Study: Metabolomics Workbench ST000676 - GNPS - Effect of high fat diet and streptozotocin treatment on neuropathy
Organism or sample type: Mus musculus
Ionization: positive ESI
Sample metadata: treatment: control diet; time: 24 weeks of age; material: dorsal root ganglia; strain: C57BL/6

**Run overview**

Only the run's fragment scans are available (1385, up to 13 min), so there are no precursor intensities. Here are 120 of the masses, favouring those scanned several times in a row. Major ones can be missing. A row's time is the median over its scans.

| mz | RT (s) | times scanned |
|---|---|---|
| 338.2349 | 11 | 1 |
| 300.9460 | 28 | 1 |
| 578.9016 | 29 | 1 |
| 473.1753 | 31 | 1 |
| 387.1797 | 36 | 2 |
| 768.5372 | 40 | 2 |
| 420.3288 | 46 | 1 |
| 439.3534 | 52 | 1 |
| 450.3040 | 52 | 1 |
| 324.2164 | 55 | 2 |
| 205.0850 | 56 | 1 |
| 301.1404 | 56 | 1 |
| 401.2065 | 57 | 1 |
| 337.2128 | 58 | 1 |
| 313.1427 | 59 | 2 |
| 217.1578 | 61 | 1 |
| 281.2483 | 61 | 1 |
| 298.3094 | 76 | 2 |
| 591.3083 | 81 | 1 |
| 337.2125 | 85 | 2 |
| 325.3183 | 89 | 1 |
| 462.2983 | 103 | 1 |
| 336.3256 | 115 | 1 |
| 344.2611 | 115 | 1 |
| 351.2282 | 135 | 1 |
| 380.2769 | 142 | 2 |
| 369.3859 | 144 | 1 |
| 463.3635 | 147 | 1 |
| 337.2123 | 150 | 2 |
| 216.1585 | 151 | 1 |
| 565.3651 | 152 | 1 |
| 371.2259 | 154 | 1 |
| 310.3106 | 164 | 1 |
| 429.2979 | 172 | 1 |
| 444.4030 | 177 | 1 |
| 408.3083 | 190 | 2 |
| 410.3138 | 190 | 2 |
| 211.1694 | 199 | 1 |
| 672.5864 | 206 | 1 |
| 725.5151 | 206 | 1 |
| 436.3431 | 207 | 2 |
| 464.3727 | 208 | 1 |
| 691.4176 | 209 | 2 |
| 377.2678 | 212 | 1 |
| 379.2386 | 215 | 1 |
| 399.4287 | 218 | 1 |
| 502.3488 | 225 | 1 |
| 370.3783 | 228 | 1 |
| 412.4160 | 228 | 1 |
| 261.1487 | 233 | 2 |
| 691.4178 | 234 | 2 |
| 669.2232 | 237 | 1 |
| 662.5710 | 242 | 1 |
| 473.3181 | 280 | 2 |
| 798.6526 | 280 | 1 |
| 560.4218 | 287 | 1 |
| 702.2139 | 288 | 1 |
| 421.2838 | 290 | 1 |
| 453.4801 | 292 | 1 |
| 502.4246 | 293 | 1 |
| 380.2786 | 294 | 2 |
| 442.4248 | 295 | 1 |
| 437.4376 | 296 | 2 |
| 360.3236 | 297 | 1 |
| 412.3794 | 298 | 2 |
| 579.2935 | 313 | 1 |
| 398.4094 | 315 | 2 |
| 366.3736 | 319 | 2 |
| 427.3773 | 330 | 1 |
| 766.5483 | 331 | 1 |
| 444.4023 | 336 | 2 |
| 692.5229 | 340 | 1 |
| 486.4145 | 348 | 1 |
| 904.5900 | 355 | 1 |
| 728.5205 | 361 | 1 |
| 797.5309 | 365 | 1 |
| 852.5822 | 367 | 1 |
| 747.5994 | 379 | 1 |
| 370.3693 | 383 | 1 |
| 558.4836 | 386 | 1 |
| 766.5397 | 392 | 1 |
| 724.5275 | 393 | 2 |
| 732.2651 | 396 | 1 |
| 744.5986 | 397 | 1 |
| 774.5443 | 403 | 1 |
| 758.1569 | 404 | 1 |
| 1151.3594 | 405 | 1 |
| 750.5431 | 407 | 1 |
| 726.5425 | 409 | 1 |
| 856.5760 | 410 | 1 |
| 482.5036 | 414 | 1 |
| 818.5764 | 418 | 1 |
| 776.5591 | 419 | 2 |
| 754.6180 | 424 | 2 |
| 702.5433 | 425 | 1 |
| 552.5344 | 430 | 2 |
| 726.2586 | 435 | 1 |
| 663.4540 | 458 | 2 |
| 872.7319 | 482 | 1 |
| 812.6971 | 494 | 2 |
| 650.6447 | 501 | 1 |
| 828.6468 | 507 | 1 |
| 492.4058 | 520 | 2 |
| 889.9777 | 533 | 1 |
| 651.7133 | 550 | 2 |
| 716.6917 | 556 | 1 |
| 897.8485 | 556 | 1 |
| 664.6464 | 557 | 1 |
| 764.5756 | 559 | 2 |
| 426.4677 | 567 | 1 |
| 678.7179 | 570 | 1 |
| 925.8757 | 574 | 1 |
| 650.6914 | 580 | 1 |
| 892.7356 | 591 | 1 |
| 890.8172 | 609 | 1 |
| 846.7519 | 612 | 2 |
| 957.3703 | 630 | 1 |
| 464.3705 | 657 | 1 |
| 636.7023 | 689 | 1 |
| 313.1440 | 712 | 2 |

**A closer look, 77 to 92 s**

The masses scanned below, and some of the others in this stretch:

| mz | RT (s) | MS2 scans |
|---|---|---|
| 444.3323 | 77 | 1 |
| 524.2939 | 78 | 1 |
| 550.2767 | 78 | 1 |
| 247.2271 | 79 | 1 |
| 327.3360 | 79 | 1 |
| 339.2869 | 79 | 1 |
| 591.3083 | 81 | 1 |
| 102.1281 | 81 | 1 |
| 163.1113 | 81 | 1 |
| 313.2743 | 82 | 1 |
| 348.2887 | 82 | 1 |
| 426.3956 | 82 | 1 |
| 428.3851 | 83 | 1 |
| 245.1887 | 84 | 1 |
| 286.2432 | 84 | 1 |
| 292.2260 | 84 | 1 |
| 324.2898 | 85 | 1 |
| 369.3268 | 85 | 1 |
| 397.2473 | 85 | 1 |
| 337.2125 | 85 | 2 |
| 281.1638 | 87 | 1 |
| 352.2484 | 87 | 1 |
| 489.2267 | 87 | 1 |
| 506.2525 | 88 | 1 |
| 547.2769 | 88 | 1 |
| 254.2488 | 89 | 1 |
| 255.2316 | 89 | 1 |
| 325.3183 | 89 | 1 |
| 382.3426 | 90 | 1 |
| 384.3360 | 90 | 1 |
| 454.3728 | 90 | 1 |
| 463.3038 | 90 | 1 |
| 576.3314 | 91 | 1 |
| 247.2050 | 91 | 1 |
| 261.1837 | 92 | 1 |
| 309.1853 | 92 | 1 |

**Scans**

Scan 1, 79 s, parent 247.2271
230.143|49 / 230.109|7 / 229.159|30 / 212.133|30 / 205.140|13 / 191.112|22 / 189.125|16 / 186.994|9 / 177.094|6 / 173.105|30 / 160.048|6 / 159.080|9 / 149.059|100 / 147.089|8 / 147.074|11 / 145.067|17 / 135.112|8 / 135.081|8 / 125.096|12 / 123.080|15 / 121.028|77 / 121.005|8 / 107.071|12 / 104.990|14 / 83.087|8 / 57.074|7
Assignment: By mass alone: 107.071 C4H11O3+.

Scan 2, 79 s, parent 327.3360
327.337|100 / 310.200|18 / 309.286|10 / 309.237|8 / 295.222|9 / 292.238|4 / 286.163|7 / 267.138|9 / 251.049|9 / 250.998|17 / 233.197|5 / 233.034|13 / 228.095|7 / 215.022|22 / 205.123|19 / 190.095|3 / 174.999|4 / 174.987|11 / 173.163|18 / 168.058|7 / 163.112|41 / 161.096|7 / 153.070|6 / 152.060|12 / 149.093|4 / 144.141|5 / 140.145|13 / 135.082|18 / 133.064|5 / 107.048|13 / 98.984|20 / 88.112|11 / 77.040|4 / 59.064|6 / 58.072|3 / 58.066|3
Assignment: By mass alone: 140.145 C9H18N+, 88.112 C5H14N+, 77.040 C6H5+, 58.066 C3H8N+.

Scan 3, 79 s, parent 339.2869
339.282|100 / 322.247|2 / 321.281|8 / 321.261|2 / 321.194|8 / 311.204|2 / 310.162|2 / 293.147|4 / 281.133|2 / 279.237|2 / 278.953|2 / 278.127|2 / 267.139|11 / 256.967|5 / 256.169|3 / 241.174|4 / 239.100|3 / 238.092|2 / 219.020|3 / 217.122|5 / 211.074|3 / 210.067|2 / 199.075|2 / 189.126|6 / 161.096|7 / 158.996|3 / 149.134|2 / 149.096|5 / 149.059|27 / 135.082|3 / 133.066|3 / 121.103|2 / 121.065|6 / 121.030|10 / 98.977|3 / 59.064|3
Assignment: By mass alone: 135.082 C9H11O+.

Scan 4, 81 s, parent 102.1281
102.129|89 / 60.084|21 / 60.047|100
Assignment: Tentative composition C6H16N+.

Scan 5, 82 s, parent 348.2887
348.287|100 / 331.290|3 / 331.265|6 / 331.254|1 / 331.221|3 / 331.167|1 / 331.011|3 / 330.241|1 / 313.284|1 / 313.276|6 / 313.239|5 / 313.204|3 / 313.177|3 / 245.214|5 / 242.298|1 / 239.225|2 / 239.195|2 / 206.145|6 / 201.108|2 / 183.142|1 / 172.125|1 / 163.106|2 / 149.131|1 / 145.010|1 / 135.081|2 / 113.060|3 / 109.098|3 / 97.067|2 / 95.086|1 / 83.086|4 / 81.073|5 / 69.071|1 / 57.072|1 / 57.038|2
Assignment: By mass alone: 95.086 C7H11+, 83.086 C6H11+, 69.071 C5H9+.

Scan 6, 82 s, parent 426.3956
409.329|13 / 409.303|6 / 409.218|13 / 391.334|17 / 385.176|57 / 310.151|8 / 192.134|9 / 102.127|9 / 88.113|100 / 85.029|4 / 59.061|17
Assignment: By mass alone: 102.127 C6H16N+, 88.113 C5H14N+, 59.061 C2H7N2+.

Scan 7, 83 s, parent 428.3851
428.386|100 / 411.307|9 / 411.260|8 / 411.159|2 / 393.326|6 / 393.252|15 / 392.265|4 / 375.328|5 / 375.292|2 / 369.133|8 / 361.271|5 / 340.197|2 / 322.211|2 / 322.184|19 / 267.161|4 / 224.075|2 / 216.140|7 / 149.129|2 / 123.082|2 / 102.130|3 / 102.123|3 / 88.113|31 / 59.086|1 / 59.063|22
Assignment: By mass alone: 123.082 C8H11O+, 88.113 C5H14N+.

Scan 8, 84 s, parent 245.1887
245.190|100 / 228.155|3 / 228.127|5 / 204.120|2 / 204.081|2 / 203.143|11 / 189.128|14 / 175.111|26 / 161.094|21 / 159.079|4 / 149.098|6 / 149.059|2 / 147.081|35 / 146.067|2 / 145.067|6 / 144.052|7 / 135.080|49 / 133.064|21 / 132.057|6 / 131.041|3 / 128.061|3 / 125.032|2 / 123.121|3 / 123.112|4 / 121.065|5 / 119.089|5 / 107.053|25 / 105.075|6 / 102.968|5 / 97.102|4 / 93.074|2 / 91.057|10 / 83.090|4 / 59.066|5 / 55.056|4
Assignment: Composition C17H25O+; not identified further.
Annotated peaks:
- 245.190 C17H25O+ precursor
- 203.143 C14H19O+ loss of C3H6
- 189.128 C13H17O+ loss of C4H8
- 175.111 C12H15O+ loss of C5H10
- 147.081 C10H11O+ loss of C7H14
- 135.080 C9H11O+
- 133.064 C9H9O+
- 121.065 C8H9O+
- 97.102 C7H13+

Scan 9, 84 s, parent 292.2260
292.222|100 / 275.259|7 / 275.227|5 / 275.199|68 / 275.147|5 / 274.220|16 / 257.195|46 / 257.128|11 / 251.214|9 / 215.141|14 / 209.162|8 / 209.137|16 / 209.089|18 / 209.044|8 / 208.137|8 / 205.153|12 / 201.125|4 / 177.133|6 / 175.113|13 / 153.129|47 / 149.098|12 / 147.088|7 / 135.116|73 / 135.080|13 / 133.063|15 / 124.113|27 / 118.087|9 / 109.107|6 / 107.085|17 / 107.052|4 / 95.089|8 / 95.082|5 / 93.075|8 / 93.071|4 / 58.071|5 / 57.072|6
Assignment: Neutral losses: NH3 to 275.199. By mass alone: 124.113 C8H14N+, 118.087 C5H12NO2+, 93.071 C7H9+.

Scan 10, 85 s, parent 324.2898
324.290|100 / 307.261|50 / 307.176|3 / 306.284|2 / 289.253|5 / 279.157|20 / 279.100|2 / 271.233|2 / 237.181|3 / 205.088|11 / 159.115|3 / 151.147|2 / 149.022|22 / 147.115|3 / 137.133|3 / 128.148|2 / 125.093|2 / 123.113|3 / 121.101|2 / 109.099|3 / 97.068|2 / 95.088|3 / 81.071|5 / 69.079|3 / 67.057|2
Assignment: Tentative composition C20H38NO2+. This scan alone may not settle the call.

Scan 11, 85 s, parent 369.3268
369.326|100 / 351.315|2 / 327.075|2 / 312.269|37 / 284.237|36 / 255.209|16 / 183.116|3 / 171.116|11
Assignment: Likely formula C25H40N2 ([M+H]+, ion C25H41N2+).
Annotated peaks:
- 369.326 C25H41N2+ precursor
- 312.269 C22H34N+ loss of C3H7N
- 284.237 C20H30N+ loss of C5H11N
- 255.209 C19H27+
- 183.116 C14H15+
- 171.116 C13H15+

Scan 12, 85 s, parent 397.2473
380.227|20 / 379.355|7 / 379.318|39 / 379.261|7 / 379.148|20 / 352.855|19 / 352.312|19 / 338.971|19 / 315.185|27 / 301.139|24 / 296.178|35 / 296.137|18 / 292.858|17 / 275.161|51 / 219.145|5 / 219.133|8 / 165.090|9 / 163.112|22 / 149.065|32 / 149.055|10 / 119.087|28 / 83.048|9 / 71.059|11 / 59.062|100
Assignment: By mass alone: 119.087 C9H11+, 71.059 C3H7N2+.

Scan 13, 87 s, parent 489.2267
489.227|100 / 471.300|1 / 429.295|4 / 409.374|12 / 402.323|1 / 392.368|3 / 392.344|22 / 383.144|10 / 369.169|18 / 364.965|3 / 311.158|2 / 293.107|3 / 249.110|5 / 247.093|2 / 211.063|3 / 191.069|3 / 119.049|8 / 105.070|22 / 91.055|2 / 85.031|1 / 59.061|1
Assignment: By mass alone: 105.070 C8H9+, 91.055 C7H7+, 59.061 C2H7N2+.

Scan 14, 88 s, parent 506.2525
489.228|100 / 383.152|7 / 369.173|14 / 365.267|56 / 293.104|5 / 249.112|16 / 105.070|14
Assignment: Tentative composition C30H36NO6+.
Annotated peaks:
- 489.228 C30H33O6+ loss of NH3
- 383.152 C22H23O6+
- 293.104 C15H17O6+
- 249.112 C14H17O4+
- 105.070 C8H9+

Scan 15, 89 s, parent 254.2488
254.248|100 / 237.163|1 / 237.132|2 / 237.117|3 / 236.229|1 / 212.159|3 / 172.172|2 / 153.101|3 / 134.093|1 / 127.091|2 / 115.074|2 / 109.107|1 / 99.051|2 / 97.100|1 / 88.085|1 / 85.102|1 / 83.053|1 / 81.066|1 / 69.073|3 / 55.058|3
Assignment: By mass alone: 85.102 C6H13+.

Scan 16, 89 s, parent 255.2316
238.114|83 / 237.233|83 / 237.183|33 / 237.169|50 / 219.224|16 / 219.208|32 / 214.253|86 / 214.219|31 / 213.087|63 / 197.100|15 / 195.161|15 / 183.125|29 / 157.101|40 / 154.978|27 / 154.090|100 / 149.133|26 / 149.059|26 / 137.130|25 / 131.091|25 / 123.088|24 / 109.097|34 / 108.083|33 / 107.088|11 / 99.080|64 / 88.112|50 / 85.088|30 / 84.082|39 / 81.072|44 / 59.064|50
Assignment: Unassigned.

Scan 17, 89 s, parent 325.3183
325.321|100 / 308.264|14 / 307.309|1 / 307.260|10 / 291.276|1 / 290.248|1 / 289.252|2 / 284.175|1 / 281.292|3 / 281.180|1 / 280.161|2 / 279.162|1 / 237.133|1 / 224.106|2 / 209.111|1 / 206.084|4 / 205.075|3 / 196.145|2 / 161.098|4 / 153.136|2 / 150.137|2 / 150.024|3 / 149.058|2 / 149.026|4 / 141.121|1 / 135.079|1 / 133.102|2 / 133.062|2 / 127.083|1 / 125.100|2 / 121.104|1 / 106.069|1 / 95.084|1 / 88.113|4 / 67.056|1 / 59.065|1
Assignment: By mass alone: 88.113 C5H14N+.

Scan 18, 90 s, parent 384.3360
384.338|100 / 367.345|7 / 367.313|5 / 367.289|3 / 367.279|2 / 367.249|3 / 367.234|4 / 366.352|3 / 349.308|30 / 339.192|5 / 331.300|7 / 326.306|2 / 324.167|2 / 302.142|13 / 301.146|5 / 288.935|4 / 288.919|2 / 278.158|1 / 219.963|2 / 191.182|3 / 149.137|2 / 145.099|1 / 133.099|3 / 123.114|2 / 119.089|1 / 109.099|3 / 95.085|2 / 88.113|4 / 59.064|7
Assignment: By mass alone: 95.085 C7H11+, 88.113 C5H14N+.

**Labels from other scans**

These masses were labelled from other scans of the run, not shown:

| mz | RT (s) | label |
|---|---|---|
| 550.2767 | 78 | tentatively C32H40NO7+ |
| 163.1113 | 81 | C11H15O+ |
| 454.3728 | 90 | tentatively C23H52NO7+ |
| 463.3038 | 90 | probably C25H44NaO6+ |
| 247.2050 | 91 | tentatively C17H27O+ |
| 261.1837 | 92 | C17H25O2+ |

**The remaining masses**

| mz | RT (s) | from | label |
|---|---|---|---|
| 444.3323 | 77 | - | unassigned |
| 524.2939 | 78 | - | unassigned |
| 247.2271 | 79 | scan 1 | unassigned |
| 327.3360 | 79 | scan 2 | unassigned |
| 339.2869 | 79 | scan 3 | unassigned |
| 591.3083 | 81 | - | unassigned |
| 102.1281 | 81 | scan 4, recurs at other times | tentatively C6H16N+ (perhaps background, or a peak's tail) |
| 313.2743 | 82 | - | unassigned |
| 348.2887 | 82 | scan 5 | unassigned |
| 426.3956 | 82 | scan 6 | unassigned |
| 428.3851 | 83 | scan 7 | unassigned |
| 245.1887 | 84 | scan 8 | C17H25O+ |
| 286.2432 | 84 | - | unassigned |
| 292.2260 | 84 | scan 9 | unassigned |
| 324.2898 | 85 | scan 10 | tentatively C20H38NO2+ |
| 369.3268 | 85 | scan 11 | probably C25H40N2 [M+H]+ |
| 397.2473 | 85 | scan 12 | unassigned |
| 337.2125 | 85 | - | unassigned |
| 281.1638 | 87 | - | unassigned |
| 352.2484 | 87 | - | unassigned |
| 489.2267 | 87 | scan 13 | unassigned |
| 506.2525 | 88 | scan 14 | tentatively C30H36NO6+ |
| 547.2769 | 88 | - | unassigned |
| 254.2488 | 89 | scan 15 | unassigned |
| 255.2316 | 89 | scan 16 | unassigned |
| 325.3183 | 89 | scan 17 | unassigned |
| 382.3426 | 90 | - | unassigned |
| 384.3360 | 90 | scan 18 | unassigned |
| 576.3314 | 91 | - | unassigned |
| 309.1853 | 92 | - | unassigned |